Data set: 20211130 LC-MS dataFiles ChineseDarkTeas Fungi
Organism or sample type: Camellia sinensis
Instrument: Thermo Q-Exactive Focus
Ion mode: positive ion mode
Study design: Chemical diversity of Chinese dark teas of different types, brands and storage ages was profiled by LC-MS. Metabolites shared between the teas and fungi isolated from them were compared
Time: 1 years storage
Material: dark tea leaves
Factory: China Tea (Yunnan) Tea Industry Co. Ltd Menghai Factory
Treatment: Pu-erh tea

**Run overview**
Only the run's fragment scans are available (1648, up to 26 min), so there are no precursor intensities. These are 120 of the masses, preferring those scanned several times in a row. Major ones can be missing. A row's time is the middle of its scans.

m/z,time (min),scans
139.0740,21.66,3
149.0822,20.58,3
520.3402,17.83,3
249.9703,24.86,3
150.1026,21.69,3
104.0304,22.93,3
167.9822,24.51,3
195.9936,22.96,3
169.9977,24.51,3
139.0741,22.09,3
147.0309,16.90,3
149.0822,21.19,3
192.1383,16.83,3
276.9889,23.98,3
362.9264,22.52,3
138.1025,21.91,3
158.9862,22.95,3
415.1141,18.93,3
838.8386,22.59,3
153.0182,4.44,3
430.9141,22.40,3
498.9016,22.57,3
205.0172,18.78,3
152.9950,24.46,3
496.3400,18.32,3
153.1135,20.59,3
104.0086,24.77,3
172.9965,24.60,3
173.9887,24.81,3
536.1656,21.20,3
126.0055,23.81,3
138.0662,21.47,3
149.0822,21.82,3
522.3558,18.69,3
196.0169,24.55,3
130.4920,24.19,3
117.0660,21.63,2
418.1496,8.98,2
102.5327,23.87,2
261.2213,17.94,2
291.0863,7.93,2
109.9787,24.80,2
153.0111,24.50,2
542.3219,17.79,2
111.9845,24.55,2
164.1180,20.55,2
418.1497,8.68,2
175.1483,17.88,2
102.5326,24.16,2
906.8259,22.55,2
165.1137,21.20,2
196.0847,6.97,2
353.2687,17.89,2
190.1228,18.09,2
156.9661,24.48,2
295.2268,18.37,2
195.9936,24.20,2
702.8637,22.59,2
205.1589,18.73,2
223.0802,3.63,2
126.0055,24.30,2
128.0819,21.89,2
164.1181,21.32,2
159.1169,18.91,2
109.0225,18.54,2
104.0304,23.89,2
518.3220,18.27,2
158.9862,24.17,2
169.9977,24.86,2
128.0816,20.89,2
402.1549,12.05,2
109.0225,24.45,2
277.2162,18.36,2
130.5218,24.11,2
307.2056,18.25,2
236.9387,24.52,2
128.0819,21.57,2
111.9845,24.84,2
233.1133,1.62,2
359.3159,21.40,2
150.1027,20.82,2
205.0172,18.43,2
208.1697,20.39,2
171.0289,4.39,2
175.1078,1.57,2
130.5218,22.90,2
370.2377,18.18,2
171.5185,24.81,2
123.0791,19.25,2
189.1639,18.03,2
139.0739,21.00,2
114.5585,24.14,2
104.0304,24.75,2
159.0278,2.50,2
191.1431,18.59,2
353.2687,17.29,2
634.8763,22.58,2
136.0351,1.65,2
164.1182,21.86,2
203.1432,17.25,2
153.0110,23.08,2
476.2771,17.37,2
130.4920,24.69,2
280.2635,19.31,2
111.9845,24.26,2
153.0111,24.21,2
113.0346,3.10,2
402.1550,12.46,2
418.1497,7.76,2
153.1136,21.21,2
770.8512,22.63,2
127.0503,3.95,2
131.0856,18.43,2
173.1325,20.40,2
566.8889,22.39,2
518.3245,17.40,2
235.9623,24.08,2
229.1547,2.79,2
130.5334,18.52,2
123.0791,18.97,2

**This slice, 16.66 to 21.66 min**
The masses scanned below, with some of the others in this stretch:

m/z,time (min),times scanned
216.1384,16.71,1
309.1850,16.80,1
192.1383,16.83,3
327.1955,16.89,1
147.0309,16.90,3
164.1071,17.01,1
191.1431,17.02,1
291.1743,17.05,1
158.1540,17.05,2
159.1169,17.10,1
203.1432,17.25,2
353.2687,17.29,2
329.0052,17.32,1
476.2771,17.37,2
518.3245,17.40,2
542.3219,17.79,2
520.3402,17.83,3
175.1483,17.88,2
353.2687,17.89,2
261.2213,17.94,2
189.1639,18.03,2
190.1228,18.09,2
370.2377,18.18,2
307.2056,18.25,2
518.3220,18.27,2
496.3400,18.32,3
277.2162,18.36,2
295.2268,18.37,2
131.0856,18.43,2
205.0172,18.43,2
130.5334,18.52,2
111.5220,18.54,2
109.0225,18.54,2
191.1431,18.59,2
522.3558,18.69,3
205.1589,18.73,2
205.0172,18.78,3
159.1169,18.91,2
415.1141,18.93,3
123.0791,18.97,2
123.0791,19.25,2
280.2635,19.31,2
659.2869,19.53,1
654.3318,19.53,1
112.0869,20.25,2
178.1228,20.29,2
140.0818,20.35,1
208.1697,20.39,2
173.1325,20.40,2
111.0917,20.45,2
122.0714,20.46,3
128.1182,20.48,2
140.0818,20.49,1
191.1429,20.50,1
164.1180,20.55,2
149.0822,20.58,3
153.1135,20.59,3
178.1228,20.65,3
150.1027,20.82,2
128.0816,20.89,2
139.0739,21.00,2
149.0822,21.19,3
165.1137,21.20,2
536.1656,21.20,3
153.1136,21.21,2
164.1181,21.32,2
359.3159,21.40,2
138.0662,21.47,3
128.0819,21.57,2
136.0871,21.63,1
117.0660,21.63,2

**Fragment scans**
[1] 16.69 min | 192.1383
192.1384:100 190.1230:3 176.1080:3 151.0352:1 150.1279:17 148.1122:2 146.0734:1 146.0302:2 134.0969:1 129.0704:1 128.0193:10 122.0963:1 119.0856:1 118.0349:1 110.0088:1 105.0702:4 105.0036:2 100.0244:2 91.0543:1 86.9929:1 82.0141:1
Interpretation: Likely formula C12H17NO ([M+H]+, ion C12H18NO+). Estimated probability 0.92.
Peaks:
  192.1384 precursor
  176.1080 C11H14NO+ (loss of CH4)
  150.1279 C10H16N+ (loss of C2H2O)
  148.1122 C10H14N+ (loss of C2H4O)
  129.0704 C10H9+
  122.0963 C8H12N+ (loss of C4H6O)
  105.0702 C8H9+ (loss of C4H9NO)
  91.0543 C7H7+
Structure candidates for C12H17NO [M+H]+, most likely first:
  3-methyl-3-azatetracyclo[5.4.1.02,6.08,11]dodecan-4-one, CN1C(=O)CC2C3CC(C4CCC34)C21, p=0.06
  N-(2,6-Diethylphenyl)acetamide, CCc1cccc(CC)c1NC(C)=O, p=0.04
  DEET, CCN(CC)C(=O)c1cccc(C)c1, p=0.03
  none of these, p=0.87

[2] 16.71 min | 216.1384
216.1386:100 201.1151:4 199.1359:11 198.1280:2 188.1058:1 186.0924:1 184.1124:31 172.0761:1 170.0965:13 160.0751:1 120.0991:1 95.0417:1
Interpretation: Likely formula C14H17NO ([M+H]+, ion C14H18NO+). Estimated probability 0.87. Class: Quinolines and derivatives.
Peaks:
  216.1386 precursor
  201.1151 C13H15NO+•
  199.1359 C14H17N+•
  198.1280 C14H16N+ (loss of H2O)
  184.1124 C13H14N+ (loss of CH4O)
  170.0965 C12H12N+ (loss of C2H6O)

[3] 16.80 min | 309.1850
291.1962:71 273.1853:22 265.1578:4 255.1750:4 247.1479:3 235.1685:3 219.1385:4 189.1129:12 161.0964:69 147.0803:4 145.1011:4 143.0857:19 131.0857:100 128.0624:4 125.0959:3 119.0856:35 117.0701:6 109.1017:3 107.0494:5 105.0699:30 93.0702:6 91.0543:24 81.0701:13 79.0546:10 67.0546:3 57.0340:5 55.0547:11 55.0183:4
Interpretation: Composition C21H25O2+; not identified further. Estimated probability 0.98.
Peaks:
  219.1385 C14H19O2+ (loss of C7H6)
  161.0964 C11H13O+
  147.0803 C10H11O+
  143.0857 C11H11+
  131.0857 C10H11+
  119.0856 C9H11+
  117.0701 C9H9+
  107.0494 C7H7O+
  105.0699 C8H9+
  93.0702 C7H9+
  91.0543 C7H7+
  81.0701 C6H9+
  79.0546 C6H7+
  57.0340 C3H5O+
  55.0547 C4H7+
  55.0183 C3H3O+

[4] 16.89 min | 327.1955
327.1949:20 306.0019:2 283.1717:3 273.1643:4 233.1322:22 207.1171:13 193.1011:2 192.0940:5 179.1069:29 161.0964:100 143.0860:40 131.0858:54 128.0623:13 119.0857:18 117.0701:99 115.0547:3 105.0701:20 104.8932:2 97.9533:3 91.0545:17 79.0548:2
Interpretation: Composition C21H27O3+; not identified further. Estimated probability 1.00.
Peaks:
  327.1949 precursor
  273.1643 C21H21+ (loss of 3 H2O)
  233.1322 C18H17+
  207.1171 C16H15+
  179.1069 C11H15O2+
  161.0964 C11H13O+
  143.0860 C11H11+
  131.0858 C10H11+
  128.0623 C10H8+•
  119.0857 C9H11+
  117.0701 C9H9+
  105.0701 C8H9+
  91.0545 C7H7+

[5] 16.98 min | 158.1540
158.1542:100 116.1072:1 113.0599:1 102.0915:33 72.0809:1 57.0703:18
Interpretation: Likely formula C9H19NO ([M+H]+, ion C9H20NO+). Estimated probability 0.98.
Peaks:
  158.1542 precursor
  102.0915 C5H12NO+ (loss of C4H8)
  57.0703 C4H9+

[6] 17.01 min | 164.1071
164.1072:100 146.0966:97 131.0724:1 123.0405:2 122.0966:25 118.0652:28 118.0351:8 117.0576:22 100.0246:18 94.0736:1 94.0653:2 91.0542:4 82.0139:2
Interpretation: Likely formula C10H13NO ([M+H]+, ion C10H14NO+). Estimated probability 0.98.
Peaks:
  164.1072 precursor
  146.0966 C10H12N+ (loss of H2O)
  122.0966 C8H12N+ (loss of C2H2O)
  118.0652 C8H8N+ (loss of C2H6O)
  117.0576 C8H7N+•

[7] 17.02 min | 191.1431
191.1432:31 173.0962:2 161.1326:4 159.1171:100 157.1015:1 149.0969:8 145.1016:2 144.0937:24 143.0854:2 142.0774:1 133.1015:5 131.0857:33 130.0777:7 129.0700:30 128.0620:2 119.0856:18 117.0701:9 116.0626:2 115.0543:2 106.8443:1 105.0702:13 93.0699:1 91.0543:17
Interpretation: Composition C13H19O+; not identified further. Estimated probability 1.00. Class: Benzene and substituted derivatives.
Peaks:
  191.1432 precursor
  159.1171 C12H15+ (loss of CH4O)
  149.0969 C10H13O+ (loss of C3H6)
  144.0937 C11H12+•
  133.1015 C10H13+ (loss of C3H6O)
  131.0857 C10H11+ (loss of C3H8O)
  129.0700 C10H9+
  119.0856 C9H11+ (loss of C4H8O)
  117.0701 C9H9+ (loss of C4H10O)
  105.0702 C8H9+ (loss of C5H10O)
  91.0543 C7H7+

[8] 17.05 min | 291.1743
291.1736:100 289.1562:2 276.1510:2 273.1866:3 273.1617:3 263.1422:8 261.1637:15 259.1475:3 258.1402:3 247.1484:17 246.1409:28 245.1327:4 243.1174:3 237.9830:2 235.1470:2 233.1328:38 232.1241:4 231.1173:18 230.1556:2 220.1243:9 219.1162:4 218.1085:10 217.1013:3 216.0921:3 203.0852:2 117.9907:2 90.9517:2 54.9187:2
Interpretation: Ion formula probably C21H23O+. Estimated probability 0.77.
Peaks:
  291.1736 precursor
  261.1637 C20H21+ (loss of CH2O)
  247.1484 C19H19+ (loss of C2H4O)
  246.1409 C19H18+•
  245.1327 C19H17+ (loss of C2H6O)
  243.1174 C19H15+
  233.1328 C18H17+ (loss of C3H6O)
  231.1173 C18H15+ (loss of C3H8O)
  220.1243 C17H16+•
  219.1162 C17H15+ (loss of C4H8O)
  218.1085 C17H14+•
  217.1013 C17H13+ (loss of C4H10O)
  203.0852 C16H11+ (loss of C5H12O)

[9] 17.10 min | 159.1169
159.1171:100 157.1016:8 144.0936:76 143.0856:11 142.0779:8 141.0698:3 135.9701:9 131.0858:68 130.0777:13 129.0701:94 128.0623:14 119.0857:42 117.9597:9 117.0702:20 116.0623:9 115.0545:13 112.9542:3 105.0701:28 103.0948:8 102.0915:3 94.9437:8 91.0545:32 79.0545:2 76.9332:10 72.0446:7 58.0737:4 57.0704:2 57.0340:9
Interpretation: Composition C12H15+; not identified further. Estimated probability 1.00.
Peaks:
  159.1171 precursor
  144.0936 C11H12+•
  143.0856 C11H11+ (loss of CH4)
  131.0858 C10H11+ (loss of C2H4)
  130.0777 C10H10+•
  129.0701 C10H9+ (loss of C2H6)
  119.0857 C9H11+ (loss of C3H4)
  117.0702 C9H9+ (loss of C3H6)
  116.0623 C9H8+•
  115.0545 C9H7+ (loss of C3H8)
  105.0701 C8H9+ (loss of C4H6)
  91.0545 C7H7+ (loss of C5H8)

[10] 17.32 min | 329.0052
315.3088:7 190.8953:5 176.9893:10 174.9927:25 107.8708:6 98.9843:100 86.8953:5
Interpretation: Ion formula probably C9H19Cl3O4P+. The selected precursor is its M+2 isotope peak. Estimated probability 0.78.

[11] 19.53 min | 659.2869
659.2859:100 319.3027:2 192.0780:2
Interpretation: [M+Na]+ of C33H50O8P2; best candidate, uncertain: CC(C)(C)c1ccc(OP2(=O)OCC3(CO2)COP(=O)(Oc2ccc(C(C)(C)C)cc2C(C)(C)C)OC3)c(C(C)(C)C)c1. This ion alone may not settle the call. Estimated probability 0.60.
Peaks:
  659.2859 precursor
  192.0780 C11H12O3+•

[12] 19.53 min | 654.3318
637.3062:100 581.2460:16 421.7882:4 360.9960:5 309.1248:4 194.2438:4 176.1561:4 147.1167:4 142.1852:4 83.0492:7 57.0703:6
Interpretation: Elutes with scan 11, and together they fit one molecule, C33H50O8P2, as [M+Na]+ there and [M+NH4]+ here. [M+NH4]+ of C33H50O8P2; best candidate, uncertain: CC(C)(C)c1ccc(OP2(=O)OCC3(CO2)COP(=O)(Oc2ccc(C(C)(C)C)cc2C(C)(C)C)OC3)c(C(C)(C)C)c1. This scan alone may not settle the call. Estimated probability 0.57.
Peaks:
  637.3062 C33H51O8P2+ (loss of NH3)
  309.1248 C16H22O4P+
  147.1167 C11H15+
  83.0492 C5H7O+
  57.0703 C4H9+
Structure candidates for C33H50O8P2 [M+NH4]+, most likely first:
  CC(C)(C)c1ccc(OP2(=O)OCC3(CO2)COP(=O)(Oc2ccc(C(C)(C)C)cc2C(C)(C)C)OC3)c(C(C)(C)C)c1, p=0.57
  none of these, p=0.43

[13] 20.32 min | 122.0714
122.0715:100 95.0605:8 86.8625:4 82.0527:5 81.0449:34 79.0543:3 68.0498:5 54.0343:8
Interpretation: Composition C6H8N3+; not identified further. Estimated probability 1.00.
Peaks:
  122.0715 precursor
  95.0605 C5H7N2+ (loss of HCN)
  81.0449 C4H5N2+ (loss of C2H3N)
  68.0498 C4H6N+ (loss of C2H2N2)
  54.0343 C3H4N+ (loss of C3H4N2)

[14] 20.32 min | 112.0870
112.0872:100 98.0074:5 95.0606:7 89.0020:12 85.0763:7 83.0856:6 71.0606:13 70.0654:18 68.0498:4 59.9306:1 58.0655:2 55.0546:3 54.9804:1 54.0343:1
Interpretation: Composition C5H10N3+; not identified further. Estimated probability 1.00. Class: Azoles.
Peaks:
  112.0872 precursor
  95.0606 C5H7N2+ (loss of NH3)
  85.0763 C4H9N2+ (loss of HCN)
  71.0606 C3H7N2+ (loss of C2H3N)
  70.0654 C4H8N+ (loss of CH2N2)
  68.0498 C4H6N+ (loss of CH4N2)
  58.0655 C3H8N+ (loss of C2H2N2)
  55.0546 C4H7+ (loss of CH3N3)
  54.0343 C3H4N+ (loss of C2H6N2)

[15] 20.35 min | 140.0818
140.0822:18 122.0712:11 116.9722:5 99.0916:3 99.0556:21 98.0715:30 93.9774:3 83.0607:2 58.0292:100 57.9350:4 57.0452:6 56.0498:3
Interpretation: Composition C6H10N3O+; not identified further. Estimated probability 1.00.
Peaks:
  140.0822 precursor
  122.0712 C6H8N3+ (loss of H2O)
  99.0556 C4H7N2O+ (loss of C2H3N)
  98.0715 C4H8N3+ (loss of C2H2O)
  58.0292 C2H4NO+ (loss of C4H6N2)
  57.0452 C2H5N2+ (loss of C4H5NO)

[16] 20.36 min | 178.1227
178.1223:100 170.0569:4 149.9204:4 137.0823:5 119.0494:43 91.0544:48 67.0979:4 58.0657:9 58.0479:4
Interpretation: Composition C11H16NO+; not identified further. Estimated probability 1.00.
Peaks:
  178.1223 precursor
  119.0494 C8H7O+ (loss of C3H9N)
  91.0544 C7H7+ (loss of C4H9NO)
  58.0657 C3H8N+
Structure candidates for C11H16NO [M]+, most likely first:
  trimethyl(phenacyl)azanium, C[N+](C)(C)CC(=O)c1ccccc1, p=0.45
  (4-formylphenyl)methyl-trimethylazanium, C[N+](C)(C)Cc1ccc(C=O)cc1, p=0.07
  trimethyl-(2-oxo-1-phenylethyl)azanium, C[N+](C)(C)C(C=O)c1ccccc1, p=0.04
  none of these, p=0.44

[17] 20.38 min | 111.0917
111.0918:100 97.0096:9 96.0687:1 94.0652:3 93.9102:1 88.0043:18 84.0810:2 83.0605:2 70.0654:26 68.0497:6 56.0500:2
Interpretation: Composition C6H11N2+; not identified further. Estimated probability 1.00.
Peaks:
  111.0918 precursor
  94.0652 C6H8N+ (loss of NH3)
  84.0810 C5H10N+ (loss of HCN)
  83.0605 C4H7N2+ (loss of C2H4)
  70.0654 C4H8N+ (loss of C2H3N)
  68.0497 C4H6N+ (loss of C2H5N)
  56.0500 C3H6N+ (loss of C3H5N)

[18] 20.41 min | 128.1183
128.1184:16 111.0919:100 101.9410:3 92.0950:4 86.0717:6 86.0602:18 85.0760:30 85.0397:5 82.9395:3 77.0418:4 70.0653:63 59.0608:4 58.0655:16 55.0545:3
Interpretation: Likely formula C6H13N3 ([M+H]+, ion C6H14N3+). Estimated probability 0.90.
Peaks:
  128.1184 precursor
  111.0919 C6H11N2+ (loss of NH3)
  86.0717 C3H8N3+ (loss of C3H6)
  85.0760 C4H9N2+ (loss of C2H5N)
  70.0653 C4H8N+ (loss of C2H6N2)
  59.0608 C2H7N2+ (loss of C4H7N)
  58.0655 C3H8N+ (loss of C3H6N2)
Structure candidates for C6H13N3 [M+H]+, most likely first:
  2-(2-methyl-4,5-dihydroimidazol-1-yl)ethanamine, CC1=NCCN1CCN, p=0.23
  (2-methyl-1,4,5,6-tetrahydropyrimidin-6-yl)methanamine, CC1=NCCC(CN)N1, p=0.06
  2,6-dimethyl-1,4,5,6-tetrahydropyrimidin-4-amine, CC1=NC(N)CC(C)N1, p=0.04
  none of these, p=0.67

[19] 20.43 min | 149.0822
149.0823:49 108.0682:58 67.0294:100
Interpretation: Likely formula C7H8N4 ([M+H]+, ion C7H9N4+). Estimated probability 0.91.
Peaks:
  149.0823 precursor
  108.0682 C6H8N2+•
  67.0294 C3H3N2+ (loss of C4H6N2)
Structure candidates for C7H8N4 [M+H]+, most likely first:
  (2,6-dimethylpyrimidin-4-yl)cyanamide, Cc1cc(NC#N)nc(C)n1, p=0.25
  Cc1nc(C)nc(CC#N)n1 (in silico), p=0.03
  none of these, p=0.72

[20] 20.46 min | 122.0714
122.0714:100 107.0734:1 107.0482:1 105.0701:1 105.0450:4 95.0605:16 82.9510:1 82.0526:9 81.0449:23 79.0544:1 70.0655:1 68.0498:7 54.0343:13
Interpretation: Composition C6H8N3+; not identified further. Estimated probability 1.00.
Peaks:
  122.0714 precursor
  105.0450 C6H5N2+ (loss of NH3)
  95.0605 C5H7N2+ (loss of HCN)
  81.0449 C4H5N2+ (loss of C2H3N)
  68.0498 C4H6N+ (loss of C2H2N2)
  54.0343 C3H4N+ (loss of C3H4N2)

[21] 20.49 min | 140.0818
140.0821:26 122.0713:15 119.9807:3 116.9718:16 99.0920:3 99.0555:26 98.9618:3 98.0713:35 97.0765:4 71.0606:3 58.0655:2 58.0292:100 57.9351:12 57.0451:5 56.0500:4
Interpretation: Composition C6H10N3O+; not identified further. Estimated probability 1.00.
Peaks:
  140.0821 precursor
  122.0713 C6H8N3+ (loss of H2O)
  99.0555 C4H7N2O+ (loss of C2H3N)
  98.0713 C4H8N3+ (loss of C2H2O)
  58.0292 C2H4NO+ (loss of C4H6N2)
  57.0451 C2H5N2+ (loss of C4H5NO)
  56.0500 C3H6N+ (loss of C3H4N2O)

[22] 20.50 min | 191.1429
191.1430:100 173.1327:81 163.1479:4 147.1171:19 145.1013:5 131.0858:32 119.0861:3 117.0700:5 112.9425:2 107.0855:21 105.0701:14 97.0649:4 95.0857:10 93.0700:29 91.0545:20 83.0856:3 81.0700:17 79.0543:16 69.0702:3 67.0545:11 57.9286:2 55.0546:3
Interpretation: Composition C13H19O+; not identified further. Estimated probability 1.00.
Peaks:
  191.1430 precursor
  173.1327 C13H17+ (loss of H2O)
  163.1479 C12H19+ (loss of CO)
  147.1171 C11H15+ (loss of C2H4O)
  145.1013 C11H13+ (loss of C2H6O)
  131.0858 C10H11+ (loss of C3H8O)
  117.0700 C9H9+ (loss of C4H10O)
  107.0855 C8H11+ (loss of C5H8O)
  105.0701 C8H9+ (loss of C5H10O)
  97.0649 C6H9O+ (loss of C7H10)
  95.0857 C7H11+ (loss of C6H8O)
  93.0700 C7H9+ (loss of C6H10O)
  91.0545 C7H7+
  83.0856 C6H11+
  81.0700 C6H9+
  79.0543 C6H7+
  67.0545 C5H7+

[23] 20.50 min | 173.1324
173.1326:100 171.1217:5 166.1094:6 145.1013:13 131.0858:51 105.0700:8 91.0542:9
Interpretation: Composition C13H17+; not identified further. Estimated probability 1.00.
Peaks:
  173.1326 precursor
  145.1013 C11H13+ (loss of C2H4)
  131.0858 C10H11+ (loss of C3H6)
  105.0700 C8H9+ (loss of C5H8)
  91.0542 C7H7+ (loss of C6H10)

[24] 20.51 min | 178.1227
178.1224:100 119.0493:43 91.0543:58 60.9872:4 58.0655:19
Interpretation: Likely formula C11H15NO ([M+H]+, ion C11H16NO+). Estimated probability 0.95.
Peaks:
  178.1224 precursor
  119.0493 C8H7O+ (loss of C3H9N)
  91.0543 C7H7+ (loss of C4H9NO)
  58.0655 C3H8N+

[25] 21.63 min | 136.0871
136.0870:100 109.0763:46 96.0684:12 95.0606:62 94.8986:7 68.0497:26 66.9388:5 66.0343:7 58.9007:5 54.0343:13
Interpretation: Composition C7H10N3+; not identified further. This scan alone may not settle the call. Estimated probability 0.98.
Peaks:
  136.0870 precursor
  109.0763 C6H9N2+ (loss of HCN)
  95.0606 C5H7N2+ (loss of C2H3N)
  68.0497 C4H6N+ (loss of C3H4N2)
  66.0343 C4H4N+ (loss of C3H6N2)
  54.0343 C3H4N+ (loss of C4H6N2)

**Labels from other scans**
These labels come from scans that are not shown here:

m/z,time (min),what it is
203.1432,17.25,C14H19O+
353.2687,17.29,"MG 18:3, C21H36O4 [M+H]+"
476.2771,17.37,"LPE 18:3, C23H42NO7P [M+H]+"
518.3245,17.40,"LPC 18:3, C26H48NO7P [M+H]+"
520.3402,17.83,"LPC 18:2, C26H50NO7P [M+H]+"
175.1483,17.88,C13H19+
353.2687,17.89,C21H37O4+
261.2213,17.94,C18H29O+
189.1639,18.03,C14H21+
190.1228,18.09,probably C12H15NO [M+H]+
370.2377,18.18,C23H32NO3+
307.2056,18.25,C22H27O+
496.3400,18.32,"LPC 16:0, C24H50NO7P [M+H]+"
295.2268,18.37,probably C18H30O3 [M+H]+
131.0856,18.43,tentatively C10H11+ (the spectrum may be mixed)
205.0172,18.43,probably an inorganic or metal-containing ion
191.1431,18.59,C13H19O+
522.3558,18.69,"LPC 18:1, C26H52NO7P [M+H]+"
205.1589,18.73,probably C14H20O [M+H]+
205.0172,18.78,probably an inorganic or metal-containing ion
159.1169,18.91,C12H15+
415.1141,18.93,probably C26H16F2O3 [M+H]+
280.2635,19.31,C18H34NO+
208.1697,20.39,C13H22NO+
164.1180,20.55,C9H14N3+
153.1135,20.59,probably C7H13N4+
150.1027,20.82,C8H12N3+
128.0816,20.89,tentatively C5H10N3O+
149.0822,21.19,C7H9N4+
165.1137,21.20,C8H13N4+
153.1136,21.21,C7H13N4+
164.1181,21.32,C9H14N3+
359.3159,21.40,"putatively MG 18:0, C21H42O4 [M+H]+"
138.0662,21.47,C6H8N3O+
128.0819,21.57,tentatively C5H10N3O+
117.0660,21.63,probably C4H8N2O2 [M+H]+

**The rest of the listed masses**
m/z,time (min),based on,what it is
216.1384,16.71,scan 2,probably C14H17NO [M+H]+
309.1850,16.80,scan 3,C21H25O2+
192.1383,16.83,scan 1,probably C12H17NO [M+H]+
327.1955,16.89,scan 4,C21H27O3+
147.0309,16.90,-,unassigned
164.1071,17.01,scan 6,probably C10H13NO [M+H]+
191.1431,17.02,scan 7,C13H19O+
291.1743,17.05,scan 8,tentatively C21H23O+
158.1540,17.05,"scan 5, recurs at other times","probably C9H19NO [M+H]+ (perhaps background, or a peak's tail)"
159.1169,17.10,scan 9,C12H15+
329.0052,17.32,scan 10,perhaps an isotope peak of C9H19Cl3O4P+
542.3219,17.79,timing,probably [M+Na]+ of the molecule that gives 520.3402 (LPC 18:2)
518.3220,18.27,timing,probably [M+Na]+ of the molecule that gives 496.3400 (LPC 16:0)
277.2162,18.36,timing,probably [M+H-H2O]+ of the molecule that gives 295.2268 (C18H30O3)
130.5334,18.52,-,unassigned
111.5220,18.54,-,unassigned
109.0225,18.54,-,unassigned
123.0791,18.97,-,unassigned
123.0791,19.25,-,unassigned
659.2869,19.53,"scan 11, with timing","probably [M+Na]+ of the molecule that gives 654.3318 (C33H50O8P2), usually a lab contaminant"
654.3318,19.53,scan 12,"tentatively CC(C)(C)c1ccc(OP2(=O)OCC3(CO2)COP(=O)(Oc2ccc(C(C)(C)C)cc2C(C)(C)C)OC3)c(C(C)(C)C)c1, C33H50O8P2 [M+NH4]+, usually a lab contaminant"
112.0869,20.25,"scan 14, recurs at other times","C5H10N3+ (perhaps background, or a peak's tail)"
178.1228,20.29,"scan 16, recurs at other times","C11H16NO+ (perhaps background, or a peak's tail)"
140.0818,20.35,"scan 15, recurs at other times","C6H10N3O+ (perhaps background, or a peak's tail)"
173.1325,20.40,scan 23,C13H17+
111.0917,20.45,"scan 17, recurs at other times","C6H11N2+ (perhaps background, or a peak's tail)"
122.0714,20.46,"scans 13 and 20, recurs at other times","C6H8N3+ (perhaps background, or a peak's tail)"
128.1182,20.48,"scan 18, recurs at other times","probably C6H13N3 [M+H]+ (perhaps background, or a peak's tail)"
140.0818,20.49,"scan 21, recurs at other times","C6H10N3O+ (perhaps background, or a peak's tail)"
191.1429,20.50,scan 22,C13H19O+
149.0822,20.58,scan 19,probably C7H8N4 [M+H]+
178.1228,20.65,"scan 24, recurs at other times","probably C11H15NO [M+H]+ (perhaps background, or a peak's tail)"
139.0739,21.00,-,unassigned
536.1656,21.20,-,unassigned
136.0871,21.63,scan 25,probably C7H10N3+

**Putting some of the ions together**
- At 17.83 min, 2 masses probably come from one molecule, LPC 18:2 (C26H50NO7P): 520.3402 [M+H]+ and 542.3219 [M+Na]+.
- At 18.32 min, 2 masses probably come from one molecule, LPC 16:0 (C24H50NO7P): 496.3400 [M+H]+ and 518.3220 [M+Na]+.
- At 18.37 min, 2 masses probably come from one molecule, C18H30O3: 295.2268 [M+H]+ and 277.2162 [M+H-H2O]+.
- At 19.53 min, 2 masses probably come from one molecule, tentatively CC(C)(C)c1ccc(OP2(=O)OCC3(CO2)COP(=O)(Oc2ccc(C(C)(C)C)cc2C(C)(C)C)OC3)c(C(C)(C)C)c1 (C33H50O8P2), usually a lab contaminant: 654.3318 [M+NH4]+ and 659.2869 [M+Na]+.